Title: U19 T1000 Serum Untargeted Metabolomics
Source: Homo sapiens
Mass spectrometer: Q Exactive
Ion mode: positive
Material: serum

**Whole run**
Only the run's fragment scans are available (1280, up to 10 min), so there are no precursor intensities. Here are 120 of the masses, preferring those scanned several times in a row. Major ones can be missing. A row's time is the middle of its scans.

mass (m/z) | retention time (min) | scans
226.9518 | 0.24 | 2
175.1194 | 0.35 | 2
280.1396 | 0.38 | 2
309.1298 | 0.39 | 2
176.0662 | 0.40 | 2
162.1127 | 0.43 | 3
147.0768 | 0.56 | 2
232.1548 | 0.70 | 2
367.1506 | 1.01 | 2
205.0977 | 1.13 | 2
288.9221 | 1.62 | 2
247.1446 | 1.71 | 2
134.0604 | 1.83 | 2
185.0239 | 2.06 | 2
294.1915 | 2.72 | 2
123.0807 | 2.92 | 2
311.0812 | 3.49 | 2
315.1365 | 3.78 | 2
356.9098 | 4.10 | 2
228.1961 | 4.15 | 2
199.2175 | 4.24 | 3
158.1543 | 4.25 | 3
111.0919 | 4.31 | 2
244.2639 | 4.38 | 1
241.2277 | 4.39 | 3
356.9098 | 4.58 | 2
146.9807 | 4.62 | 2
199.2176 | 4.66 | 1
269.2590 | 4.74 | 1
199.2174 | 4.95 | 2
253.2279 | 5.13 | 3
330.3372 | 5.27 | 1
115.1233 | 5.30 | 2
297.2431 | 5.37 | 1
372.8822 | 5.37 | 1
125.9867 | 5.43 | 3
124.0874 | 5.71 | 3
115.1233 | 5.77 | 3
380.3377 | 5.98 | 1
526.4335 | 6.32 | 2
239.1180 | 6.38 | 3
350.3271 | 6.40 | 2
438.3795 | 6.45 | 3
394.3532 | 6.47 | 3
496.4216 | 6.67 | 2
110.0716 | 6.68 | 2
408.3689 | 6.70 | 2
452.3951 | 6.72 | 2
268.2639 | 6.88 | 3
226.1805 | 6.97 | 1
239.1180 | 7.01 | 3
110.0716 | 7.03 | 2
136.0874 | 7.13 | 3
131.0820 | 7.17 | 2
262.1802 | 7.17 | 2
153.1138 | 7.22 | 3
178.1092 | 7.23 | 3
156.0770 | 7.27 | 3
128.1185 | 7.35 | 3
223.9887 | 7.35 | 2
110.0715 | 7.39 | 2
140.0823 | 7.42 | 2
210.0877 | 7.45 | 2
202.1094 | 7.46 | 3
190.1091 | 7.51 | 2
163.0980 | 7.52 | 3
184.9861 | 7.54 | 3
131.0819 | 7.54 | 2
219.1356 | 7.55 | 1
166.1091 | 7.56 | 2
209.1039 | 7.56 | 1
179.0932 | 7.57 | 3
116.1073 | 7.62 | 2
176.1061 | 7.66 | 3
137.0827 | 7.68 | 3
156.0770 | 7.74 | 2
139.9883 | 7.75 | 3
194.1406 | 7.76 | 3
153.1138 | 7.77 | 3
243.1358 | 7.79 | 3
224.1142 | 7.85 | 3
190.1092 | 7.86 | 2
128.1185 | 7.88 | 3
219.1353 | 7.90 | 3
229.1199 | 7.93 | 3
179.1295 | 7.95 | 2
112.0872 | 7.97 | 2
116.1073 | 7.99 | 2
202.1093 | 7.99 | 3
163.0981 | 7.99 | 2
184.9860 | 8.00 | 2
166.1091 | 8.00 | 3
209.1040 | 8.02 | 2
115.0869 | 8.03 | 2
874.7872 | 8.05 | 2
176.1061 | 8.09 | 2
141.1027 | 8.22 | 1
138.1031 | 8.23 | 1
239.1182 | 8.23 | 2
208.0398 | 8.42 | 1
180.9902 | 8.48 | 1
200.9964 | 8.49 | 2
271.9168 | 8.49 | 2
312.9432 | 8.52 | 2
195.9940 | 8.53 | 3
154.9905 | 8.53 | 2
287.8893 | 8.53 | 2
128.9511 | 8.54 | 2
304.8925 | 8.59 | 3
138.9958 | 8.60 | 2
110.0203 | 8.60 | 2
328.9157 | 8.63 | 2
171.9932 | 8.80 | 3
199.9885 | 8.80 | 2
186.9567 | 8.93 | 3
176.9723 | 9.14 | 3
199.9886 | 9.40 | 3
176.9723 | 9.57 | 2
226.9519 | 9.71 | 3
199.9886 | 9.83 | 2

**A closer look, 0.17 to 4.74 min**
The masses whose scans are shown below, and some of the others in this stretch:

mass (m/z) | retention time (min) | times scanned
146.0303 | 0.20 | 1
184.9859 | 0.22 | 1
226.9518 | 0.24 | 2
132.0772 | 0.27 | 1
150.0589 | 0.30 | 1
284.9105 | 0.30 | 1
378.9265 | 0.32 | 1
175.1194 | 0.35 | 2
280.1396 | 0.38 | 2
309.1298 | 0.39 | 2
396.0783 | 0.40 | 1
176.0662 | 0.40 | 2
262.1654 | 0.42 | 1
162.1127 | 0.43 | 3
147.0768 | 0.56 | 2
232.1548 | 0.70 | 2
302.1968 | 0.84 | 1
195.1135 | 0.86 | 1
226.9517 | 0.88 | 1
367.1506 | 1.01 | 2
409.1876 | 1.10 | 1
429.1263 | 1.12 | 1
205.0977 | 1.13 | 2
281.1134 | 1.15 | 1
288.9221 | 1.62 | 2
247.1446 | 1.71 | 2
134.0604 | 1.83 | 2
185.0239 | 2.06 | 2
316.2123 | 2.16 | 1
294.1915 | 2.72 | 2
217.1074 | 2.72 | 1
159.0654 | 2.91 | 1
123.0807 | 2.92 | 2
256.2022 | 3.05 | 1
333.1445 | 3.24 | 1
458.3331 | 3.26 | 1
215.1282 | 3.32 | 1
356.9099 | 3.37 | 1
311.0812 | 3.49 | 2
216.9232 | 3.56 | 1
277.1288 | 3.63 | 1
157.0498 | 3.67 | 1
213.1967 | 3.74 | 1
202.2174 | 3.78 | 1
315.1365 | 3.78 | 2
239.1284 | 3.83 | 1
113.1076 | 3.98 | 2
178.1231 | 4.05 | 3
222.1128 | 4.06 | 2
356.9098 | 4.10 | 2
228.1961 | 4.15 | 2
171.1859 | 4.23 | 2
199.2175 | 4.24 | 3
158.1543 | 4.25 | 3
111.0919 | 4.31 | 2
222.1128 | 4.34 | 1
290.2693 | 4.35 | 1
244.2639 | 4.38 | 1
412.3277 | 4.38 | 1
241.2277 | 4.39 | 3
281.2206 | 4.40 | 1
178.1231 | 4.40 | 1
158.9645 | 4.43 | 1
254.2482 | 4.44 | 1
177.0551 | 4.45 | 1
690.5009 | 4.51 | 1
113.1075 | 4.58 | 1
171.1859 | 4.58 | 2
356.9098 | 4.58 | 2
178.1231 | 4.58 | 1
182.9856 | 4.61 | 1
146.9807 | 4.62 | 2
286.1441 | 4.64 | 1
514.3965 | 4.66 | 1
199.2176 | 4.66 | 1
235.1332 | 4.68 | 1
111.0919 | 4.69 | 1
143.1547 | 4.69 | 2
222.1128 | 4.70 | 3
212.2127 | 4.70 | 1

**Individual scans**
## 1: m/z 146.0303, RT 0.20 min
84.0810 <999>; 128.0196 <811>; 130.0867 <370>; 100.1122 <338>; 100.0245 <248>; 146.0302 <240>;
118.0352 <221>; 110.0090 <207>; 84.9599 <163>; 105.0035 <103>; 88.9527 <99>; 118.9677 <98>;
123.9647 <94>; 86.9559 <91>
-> Likely magnesium adduct ion: MgC3H8NO4+.

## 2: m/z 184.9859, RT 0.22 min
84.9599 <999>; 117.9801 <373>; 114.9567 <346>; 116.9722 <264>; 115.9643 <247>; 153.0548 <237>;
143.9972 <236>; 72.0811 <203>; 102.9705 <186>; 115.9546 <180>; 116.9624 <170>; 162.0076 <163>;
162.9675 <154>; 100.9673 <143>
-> Likely inorganic or metal-containing ion.

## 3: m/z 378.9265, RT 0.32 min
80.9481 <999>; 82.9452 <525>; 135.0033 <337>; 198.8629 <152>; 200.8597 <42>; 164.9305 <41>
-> Likely inorganic or metal-containing ion.

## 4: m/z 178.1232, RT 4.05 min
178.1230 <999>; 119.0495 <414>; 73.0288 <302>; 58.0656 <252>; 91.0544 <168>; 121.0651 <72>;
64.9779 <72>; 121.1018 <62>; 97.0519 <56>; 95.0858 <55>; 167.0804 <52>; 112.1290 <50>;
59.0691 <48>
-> Composition C11H16NO+; not identified further.
Ranked candidates for C11H16NO [M]+:
  trimethyl(phenacyl)azanium, C[N+](C)(C)CC(=O)c1ccccc1: 0.26
  (2-formylphenyl)methyl-trimethylazanium, C[N+](C)(C)Cc1ccccc1C=O: 0.20
  (3-formylphenyl)methyl-trimethylazanium, C[N+](C)(C)Cc1cccc(C=O)c1: 0.13
  [(E)-2-(4-hydroxyphenyl)ethenyl]-trimethylazanium, C[N+](C)(C)C=Cc1ccc(O)cc1: 0.12
  (4-formylphenyl)methyl-trimethylazanium, C[N+](C)(C)Cc1ccc(C=O)cc1: 0.05
  something else: 0.24
Peaks:
  58.0656: C3H8N+
  91.0544: C7H7+
  95.0858: C7H11+
  119.0495: C8H7O+
  121.0651: C8H9O+
  121.1018: C9H13+
  178.1230: precursor

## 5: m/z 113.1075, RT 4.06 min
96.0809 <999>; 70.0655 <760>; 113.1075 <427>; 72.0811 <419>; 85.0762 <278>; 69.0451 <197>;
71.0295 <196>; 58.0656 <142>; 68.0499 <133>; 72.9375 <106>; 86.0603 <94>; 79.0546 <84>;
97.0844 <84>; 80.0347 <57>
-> Composition C6H13N2+; not identified further.
Peaks:
  58.0656: C3H8N+
  68.0499: C4H6N+
  69.0451: C3H5N2+
  70.0655: C4H8N+
  72.0811: C4H10N+
  85.0762: C4H9N2+
  96.0809: C6H10N+
  113.1075: precursor

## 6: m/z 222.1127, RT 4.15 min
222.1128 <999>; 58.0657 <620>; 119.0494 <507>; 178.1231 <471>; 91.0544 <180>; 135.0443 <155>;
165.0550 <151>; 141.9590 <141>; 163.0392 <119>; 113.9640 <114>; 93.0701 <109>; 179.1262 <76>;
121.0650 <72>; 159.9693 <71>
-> Composition C12H16NO3+; not identified further.
Peaks:
  58.0657: C3H8N+
  91.0544: C7H7+
  93.0701: C7H9+
  119.0494: C8H7O+
  121.0650: C8H9O+
  135.0443: C8H7O2+
  163.0392: C9H7O3+
  165.0550: C9H9O3+
  178.1231: C11H16NO+
  222.1128: precursor

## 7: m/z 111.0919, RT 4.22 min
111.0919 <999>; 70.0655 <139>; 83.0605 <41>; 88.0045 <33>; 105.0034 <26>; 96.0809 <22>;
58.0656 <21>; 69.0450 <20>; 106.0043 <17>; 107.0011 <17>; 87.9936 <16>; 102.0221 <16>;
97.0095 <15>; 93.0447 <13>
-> Composition C6H11N2+; not identified further.
Peaks:
  58.0656: C3H8N+
  69.0450: C3H5N2+
  70.0655: C4H8N+
  83.0605: C4H7N2+
  111.0919: precursor

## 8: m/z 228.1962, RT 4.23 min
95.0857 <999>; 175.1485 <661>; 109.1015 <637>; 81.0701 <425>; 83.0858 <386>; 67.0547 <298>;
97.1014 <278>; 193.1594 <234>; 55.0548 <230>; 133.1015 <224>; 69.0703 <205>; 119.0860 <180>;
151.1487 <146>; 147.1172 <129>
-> Composition C13H26NO2+; not identified further. Likely class: Fatty Acyls.
Peaks:
  55.0548: C4H7+
  67.0547: C5H7+
  69.0703: C5H9+
  81.0701: C6H9+
  83.0858: C6H11+
  95.0857: C7H11+
  97.1014: C7H13+
  109.1015: C8H13+
  119.0860: C9H11+
  133.1015: C10H13+
  147.1172: C11H15+
  151.1487: C11H19+
  175.1485: C13H19+
  193.1594: C13H21O+

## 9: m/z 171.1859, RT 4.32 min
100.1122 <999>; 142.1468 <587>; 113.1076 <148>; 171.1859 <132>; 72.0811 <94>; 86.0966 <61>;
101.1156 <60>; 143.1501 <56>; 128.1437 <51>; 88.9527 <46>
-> Composition C10H23N2+; not identified further.
Peaks:
  72.0811: C4H10N+
  86.0966: C5H12N+
  100.1122: C6H14N+
  113.1076: C6H13N2+
  128.1437: C8H18N+
  171.1859: precursor

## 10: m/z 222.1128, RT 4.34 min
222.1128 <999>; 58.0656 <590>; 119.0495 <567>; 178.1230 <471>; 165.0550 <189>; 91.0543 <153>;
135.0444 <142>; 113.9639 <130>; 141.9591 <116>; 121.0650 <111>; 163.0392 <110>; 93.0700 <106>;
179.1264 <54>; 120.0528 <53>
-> Composition C12H16NO3+; not identified further.
Peaks:
  58.0656: C3H8N+
  91.0543: C7H7+
  93.0700: C7H9+
  119.0495: C8H7O+
  121.0650: C8H9O+
  135.0444: C8H7O2+
  163.0392: C9H7O3+
  165.0550: C9H9O3+
  178.1230: C11H16NO+
  222.1128: precursor

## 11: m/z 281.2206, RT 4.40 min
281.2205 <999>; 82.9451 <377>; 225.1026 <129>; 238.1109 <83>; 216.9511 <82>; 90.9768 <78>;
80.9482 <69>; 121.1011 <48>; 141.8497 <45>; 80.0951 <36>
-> Composition C14H30N2NaO2+; not identified further. This ion alone may not settle the call.

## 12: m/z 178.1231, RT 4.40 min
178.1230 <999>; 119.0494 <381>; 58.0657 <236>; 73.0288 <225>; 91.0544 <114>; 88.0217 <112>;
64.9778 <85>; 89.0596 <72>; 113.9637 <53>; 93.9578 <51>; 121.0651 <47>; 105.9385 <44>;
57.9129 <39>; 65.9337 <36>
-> Composition C11H16NO+; not identified further.
Ranked candidates for C11H16NO [M]+:
  trimethyl(phenacyl)azanium, C[N+](C)(C)CC(=O)c1ccccc1: 0.26
  (2-formylphenyl)methyl-trimethylazanium, C[N+](C)(C)Cc1ccccc1C=O: 0.20
  (3-formylphenyl)methyl-trimethylazanium, C[N+](C)(C)Cc1cccc(C=O)c1: 0.13
  [(E)-2-(4-hydroxyphenyl)ethenyl]-trimethylazanium, C[N+](C)(C)C=Cc1ccc(O)cc1: 0.12
  (4-formylphenyl)methyl-trimethylazanium, C[N+](C)(C)Cc1ccc(C=O)cc1: 0.05
  something else: 0.24
Peaks:
  58.0657: C3H8N+
  91.0544: C7H7+
  119.0494: C8H7O+
  121.0651: C8H9O+
  178.1230: precursor

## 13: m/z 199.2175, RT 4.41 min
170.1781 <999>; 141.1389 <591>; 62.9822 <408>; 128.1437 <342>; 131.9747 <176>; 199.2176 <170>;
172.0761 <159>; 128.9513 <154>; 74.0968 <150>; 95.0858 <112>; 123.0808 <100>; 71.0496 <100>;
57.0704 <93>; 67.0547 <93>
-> Fragments with one fitting formula: 141.1389 C8H17N2+, 128.1437 C8H18N+, 74.0968 C4H12N+, 57.0704 C4H9+. No formula scored well. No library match.

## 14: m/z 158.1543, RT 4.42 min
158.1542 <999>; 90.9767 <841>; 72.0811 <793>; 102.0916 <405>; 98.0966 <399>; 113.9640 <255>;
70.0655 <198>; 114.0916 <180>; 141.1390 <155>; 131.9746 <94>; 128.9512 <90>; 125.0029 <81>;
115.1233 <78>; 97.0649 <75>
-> Likely formula C9H19NO ([M+H]+, ion C9H20NO+).
Ranked candidates for C9H19NO [M+H]+:
  N-(2-methylpropyl)pentanamide, CCCCC(=O)NCC(C)C: 0.11
  3-methyl-N-(2-methylpropyl)butanamide, CC(C)CNC(=O)CC(C)C: 0.08
  N,N-dibutylformamide, CCCCN(C=O)CCCC: 0.04
  something else: 0.77
Peaks:
  70.0655: C4H8N+
  72.0811: C4H10N+
  98.0966: C6H12N+
  102.0916: C5H12NO+
  114.0916: C6H12NO+
  158.1542: precursor

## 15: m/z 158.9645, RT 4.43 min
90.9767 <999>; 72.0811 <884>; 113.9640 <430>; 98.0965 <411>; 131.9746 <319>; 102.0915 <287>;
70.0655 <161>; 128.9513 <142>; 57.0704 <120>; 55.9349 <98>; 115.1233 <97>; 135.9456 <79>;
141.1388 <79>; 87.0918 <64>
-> Likely salt cluster ion. A better scan would help confirm this.

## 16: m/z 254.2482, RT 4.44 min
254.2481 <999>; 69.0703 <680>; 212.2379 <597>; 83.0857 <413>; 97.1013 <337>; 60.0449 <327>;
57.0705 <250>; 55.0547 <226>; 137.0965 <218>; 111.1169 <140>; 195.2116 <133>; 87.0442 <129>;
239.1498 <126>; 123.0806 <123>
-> Likely formula C16H31NO ([M+H]+, ion C16H32NO+).
Ranked candidates for C16H31NO [M+H]+:
  N-[(E)-tetradec-2-enyl]acetamide, CCCCCCCCCCCC=CCNC(C)=O: 0.22
  something else: 0.78
Peaks:
  55.0547: C4H7+
  57.0705: C4H9+
  60.0449: C2H6NO+
  69.0703: C5H9+
  83.0857: C6H11+
  97.1013: C7H13+
  111.1169: C8H15+
  123.0806: C8H11O+
  137.0965: C9H13O+
  195.2116: C14H27+
  212.2379: C14H30N+
  254.2481: precursor

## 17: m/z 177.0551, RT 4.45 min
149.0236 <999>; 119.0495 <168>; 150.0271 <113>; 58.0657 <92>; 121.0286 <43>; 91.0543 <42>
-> Likely Monoethyl phthalate, CCOC(=O)c1ccccc1C(=O)O (C10H10O4, [M+H-H2O]+).
Ranked candidates for C10H10O4 [M+H-H2O]+:
  Monoethyl phthalate, CCOC(=O)c1ccccc1C(=O)O: 0.74
  something else: 0.26
Peaks:
  91.0543: C7H7+
  119.0495: C8H7O+
  121.0286: C7H5O2+ (piece *c1ccccc1C(=O)O)
  149.0236: C8H5O3+

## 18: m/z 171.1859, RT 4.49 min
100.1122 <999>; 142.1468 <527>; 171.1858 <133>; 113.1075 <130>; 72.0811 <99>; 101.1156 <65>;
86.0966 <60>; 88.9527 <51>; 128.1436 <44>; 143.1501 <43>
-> Likely formula C10H22N2 ([M+H]+, ion C10H23N2+).
Ranked candidates for C10H22N2 [M+H]+:
  N,N,N',N'-tetraethylethene-1,2-diamine, CCN(C=CN(CC)CC)CC: 0.17
  something else: 0.83
Peaks:
  72.0811: C4H10N+
  86.0966: C5H12N+
  100.1122: C6H14N+
  113.1075: C6H13N2+
  128.1436: C8H18N+
  171.1858: precursor

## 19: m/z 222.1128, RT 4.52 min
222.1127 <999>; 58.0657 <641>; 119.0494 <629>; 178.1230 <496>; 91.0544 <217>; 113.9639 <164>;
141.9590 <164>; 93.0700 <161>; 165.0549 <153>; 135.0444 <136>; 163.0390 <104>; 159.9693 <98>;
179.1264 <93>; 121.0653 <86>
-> Composition C12H16NO3+; not identified further.
Peaks:
  58.0657: C3H8N+
  91.0544: C7H7+
  93.0700: C7H9+
  119.0494: C8H7O+
  121.0653: C8H9O+
  135.0444: C8H7O2+
  163.0390: C9H7O3+
  165.0549: C9H9O3+
  178.1230: C11H16NO+
  222.1127: precursor

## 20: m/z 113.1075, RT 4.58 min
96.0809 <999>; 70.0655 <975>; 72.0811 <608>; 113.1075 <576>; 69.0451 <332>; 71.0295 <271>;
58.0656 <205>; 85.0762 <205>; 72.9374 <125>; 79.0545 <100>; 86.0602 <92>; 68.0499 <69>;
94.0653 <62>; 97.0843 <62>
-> Composition C6H13N2+; not identified further.
Peaks:
  58.0656: C3H8N+
  68.0499: C4H6N+
  69.0451: C3H5N2+
  70.0655: C4H8N+
  72.0811: C4H10N+
  85.0762: C4H9N2+
  96.0809: C6H10N+
  113.1075: precursor

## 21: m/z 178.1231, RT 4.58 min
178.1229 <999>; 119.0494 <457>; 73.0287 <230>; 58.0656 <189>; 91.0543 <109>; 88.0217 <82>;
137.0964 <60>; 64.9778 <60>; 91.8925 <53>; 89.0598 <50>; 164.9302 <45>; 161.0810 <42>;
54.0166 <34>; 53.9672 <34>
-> Composition C11H16NO+; not identified further.
Ranked candidates for C11H16NO [M]+:
  trimethyl(phenacyl)azanium, C[N+](C)(C)CC(=O)c1ccccc1: 0.22
  (2-formylphenyl)methyl-trimethylazanium, C[N+](C)(C)Cc1ccccc1C=O: 0.14
  (3-formylphenyl)methyl-trimethylazanium, C[N+](C)(C)Cc1cccc(C=O)c1: 0.10
  (4-formylphenyl)methyl-trimethylazanium, C[N+](C)(C)Cc1ccc(C=O)cc1: 0.03
  something else: 0.51
Peaks:
  58.0656: C3H8N+
  91.0543: C7H7+
  119.0494: C8H7O+
  137.0964: C9H13O+
  178.1229: precursor

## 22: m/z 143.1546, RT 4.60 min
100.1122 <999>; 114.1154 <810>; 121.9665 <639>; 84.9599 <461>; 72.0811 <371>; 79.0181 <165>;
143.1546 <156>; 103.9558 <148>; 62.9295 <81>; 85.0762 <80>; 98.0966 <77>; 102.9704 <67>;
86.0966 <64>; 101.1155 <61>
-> Likely formula C8H18N2 ([M+H]+, ion C8H19N2+).
Peaks:
  72.0811: C4H10N+
  85.0762: C4H9N2+
  86.0966: C5H12N+
  98.0966: C6H12N+
  100.1122: C6H14N+
  143.1546: precursor

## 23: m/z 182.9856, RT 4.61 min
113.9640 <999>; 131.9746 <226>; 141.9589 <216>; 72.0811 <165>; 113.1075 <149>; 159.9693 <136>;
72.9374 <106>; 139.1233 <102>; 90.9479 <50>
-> Likely inorganic or metal-containing ion.

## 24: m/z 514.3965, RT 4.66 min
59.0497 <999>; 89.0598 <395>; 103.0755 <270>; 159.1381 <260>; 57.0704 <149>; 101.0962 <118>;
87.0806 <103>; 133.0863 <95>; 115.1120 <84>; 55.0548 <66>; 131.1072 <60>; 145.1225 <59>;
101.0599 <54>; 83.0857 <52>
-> Best ion formula, uncertain: C25H56NO9+.
Peaks:
  55.0548: C4H7+
  57.0704: C4H9+
  59.0497: C3H7O+
  83.0857: C6H11+
  87.0806: C5H11O+
  89.0598: C4H9O2+
  101.0599: C5H9O2+
  101.0962: C6H13O+
  103.0755: C5H11O2+
  115.1120: C7H15O+
  131.1072: C7H15O2+
  133.0863: C6H13O3+
  145.1225: C8H17O2+
  159.1381: C9H19O2+

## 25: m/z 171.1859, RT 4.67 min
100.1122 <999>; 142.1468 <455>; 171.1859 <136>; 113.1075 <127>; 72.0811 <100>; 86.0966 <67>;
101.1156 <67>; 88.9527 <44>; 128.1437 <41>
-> Likely formula C10H22N2 ([M+H]+, ion C10H23N2+).
Ranked candidates for C10H22N2 [M+H]+:
  N,N,N',N'-tetraethylethene-1,2-diamine, CCN(C=CN(CC)CC)CC: 0.17
  something else: 0.83
Peaks:
  72.0811: C4H10N+
  86.0966: C5H12N+
  100.1122: C6H14N+
  113.1075: C6H13N2+
  128.1437: C8H18N+
  171.1859: precursor

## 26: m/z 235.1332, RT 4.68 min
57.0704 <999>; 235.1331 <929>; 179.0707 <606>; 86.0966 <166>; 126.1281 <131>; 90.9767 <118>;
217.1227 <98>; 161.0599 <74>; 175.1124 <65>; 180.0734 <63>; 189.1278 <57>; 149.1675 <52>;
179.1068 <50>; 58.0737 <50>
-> Precursor loses C4H8 to 179.0707. Fragments with one fitting formula: 126.1281 C8H16N+, 86.0966 C5H12N+, 57.0704 C4H9+. No formula scored well. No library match.

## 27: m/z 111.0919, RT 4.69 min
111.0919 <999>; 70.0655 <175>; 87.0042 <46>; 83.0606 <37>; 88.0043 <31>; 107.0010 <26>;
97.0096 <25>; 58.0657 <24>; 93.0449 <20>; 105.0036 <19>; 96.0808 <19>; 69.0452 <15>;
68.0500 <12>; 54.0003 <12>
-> Composition C6H11N2+; not identified further.
Peaks:
  58.0657: C3H8N+
  68.0500: C4H6N+
  69.0452: C3H5N2+
  70.0655: C4H8N+
  83.0606: C4H7N2+
  111.0919: precursor

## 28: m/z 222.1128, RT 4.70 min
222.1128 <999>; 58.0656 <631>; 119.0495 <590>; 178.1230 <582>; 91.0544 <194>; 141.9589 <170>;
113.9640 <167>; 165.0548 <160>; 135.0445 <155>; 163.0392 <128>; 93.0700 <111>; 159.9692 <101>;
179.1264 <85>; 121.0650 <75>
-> Composition C12H16NO3+; not identified further.
Peaks:
  58.0656: C3H8N+
  91.0544: C7H7+
  93.0700: C7H9+
  119.0495: C8H7O+
  121.0650: C8H9O+
  135.0445: C8H7O2+
  163.0392: C9H7O3+
  165.0548: C9H9O3+
  178.1230: C11H16NO+
  222.1128: precursor

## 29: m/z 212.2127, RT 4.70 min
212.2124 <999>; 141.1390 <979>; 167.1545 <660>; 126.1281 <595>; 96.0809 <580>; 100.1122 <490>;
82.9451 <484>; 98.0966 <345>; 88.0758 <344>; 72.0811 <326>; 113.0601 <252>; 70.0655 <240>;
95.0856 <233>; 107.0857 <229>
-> Likely formula C12H25N3 ([M+H]+, ion C12H26N3+).
Peaks:
  70.0655: C4H8N+
  72.0811: C4H10N+
  95.0856: C7H11+
  96.0809: C6H10N+
  98.0966: C6H12N+
  100.1122: C6H14N+
  107.0857: C8H11+
  126.1281: C8H16N+
  141.1390: C8H17N2+
  167.1545: C10H19N2+
  212.2124: precursor

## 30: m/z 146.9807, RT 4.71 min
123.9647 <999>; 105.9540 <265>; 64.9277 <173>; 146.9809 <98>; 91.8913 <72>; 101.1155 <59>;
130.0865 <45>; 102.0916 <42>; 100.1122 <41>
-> Likely inorganic or metal-containing ion.

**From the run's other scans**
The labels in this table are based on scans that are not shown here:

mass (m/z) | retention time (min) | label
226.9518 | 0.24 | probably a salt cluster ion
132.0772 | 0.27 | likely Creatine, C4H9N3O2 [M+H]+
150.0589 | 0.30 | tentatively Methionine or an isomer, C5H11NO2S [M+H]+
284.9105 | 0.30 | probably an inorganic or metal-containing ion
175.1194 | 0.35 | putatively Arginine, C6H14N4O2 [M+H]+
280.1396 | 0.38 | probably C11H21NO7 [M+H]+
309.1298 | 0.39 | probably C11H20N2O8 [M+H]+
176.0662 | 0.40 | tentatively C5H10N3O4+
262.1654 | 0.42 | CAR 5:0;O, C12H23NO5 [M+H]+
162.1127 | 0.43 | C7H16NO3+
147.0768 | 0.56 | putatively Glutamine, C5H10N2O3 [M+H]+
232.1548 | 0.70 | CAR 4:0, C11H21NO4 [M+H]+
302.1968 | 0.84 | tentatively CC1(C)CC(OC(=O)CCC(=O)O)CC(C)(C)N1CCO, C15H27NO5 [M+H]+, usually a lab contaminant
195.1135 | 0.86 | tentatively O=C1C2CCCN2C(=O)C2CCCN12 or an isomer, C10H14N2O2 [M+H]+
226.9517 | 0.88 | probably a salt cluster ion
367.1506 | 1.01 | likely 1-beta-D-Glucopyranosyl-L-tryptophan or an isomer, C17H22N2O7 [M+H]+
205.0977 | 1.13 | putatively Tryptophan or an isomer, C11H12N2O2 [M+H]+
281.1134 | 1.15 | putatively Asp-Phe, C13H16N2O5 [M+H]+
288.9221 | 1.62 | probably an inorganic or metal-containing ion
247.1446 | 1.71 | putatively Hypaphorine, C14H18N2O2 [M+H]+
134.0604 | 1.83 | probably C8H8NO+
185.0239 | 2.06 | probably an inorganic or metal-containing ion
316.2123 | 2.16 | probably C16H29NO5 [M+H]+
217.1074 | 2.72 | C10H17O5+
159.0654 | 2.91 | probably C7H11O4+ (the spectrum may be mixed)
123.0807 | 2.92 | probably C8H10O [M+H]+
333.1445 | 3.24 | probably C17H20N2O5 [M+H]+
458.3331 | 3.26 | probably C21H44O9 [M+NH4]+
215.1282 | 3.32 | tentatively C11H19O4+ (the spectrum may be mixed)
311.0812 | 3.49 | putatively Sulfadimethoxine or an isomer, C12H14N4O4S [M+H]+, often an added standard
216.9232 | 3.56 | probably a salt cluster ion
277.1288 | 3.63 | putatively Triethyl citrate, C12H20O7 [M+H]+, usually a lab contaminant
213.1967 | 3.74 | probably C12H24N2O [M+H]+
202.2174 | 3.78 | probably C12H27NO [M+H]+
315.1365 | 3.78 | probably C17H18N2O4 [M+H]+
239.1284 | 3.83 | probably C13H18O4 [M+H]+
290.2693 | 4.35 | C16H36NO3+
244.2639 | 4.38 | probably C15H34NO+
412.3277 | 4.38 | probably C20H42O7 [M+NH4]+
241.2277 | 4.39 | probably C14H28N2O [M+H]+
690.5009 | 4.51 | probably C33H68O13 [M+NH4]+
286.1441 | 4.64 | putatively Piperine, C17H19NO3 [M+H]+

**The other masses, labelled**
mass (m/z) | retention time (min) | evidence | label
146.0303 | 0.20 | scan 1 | probably a magnesium adduct ion
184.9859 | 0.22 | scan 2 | probably an inorganic or metal-containing ion
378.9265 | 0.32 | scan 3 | probably an inorganic or metal-containing ion
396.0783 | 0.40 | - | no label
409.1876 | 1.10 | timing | probably [2M+H]+ of the molecule that gives 205.0977 (putatively Tryptophan or an isomer)
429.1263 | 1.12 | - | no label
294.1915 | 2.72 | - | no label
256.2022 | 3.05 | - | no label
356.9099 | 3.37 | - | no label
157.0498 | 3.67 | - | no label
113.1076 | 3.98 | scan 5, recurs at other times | C6H13N2+ (perhaps background, or a peak's tail)
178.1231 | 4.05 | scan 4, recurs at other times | C11H16NO+ (perhaps background, or a peak's tail)
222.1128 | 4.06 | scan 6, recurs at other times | C12H16NO3+ (perhaps background, or a peak's tail)
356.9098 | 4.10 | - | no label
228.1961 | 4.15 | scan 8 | C13H26NO2+
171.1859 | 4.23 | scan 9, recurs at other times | C10H23N2+ (perhaps background, or a peak's tail)
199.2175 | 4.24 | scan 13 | no label
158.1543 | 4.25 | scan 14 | probably C9H19NO [M+H]+
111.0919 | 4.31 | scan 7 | C6H11N2+
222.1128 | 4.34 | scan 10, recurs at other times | C12H16NO3+ (perhaps background, or a peak's tail)
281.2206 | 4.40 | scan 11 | probably C14H30N2NaO2+
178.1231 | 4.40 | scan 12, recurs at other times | C11H16NO+ (perhaps background, or a peak's tail)
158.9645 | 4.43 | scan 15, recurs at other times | probably a salt cluster ion (perhaps background, or a peak's tail)
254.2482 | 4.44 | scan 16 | probably C16H31NO [M+H]+
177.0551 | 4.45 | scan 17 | likely Monoethyl phthalate, C10H10O4 [M+H-H2O]+, usually a lab contaminant
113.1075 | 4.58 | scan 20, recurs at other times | C6H13N2+ (perhaps background, or a peak's tail)
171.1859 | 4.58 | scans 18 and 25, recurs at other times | probably C10H22N2 [M+H]+ (perhaps background, or a peak's tail)
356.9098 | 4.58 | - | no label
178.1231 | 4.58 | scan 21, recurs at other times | C11H16NO+ (perhaps background, or a peak's tail)
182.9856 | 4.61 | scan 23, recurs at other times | probably an inorganic or metal-containing ion (perhaps background, or a peak's tail)
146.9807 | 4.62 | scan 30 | probably an inorganic or metal-containing ion
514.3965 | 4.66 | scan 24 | tentatively C25H56NO9+
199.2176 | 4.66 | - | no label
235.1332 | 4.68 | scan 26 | no label
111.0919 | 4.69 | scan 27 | C6H11N2+
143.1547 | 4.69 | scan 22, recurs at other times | probably C8H18N2 [M+H]+ (perhaps background, or a peak's tail)
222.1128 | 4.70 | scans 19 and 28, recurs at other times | C12H16NO3+ (perhaps background, or a peak's tail)
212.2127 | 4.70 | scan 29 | probably C12H25N3 [M+H]+

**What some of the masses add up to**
- At 1.13 min, 2 masses probably come from one molecule, putatively Tryptophan or an isomer (C11H12N2O2): 205.0977 [M+H]+ and 409.1876 [2M+H]+.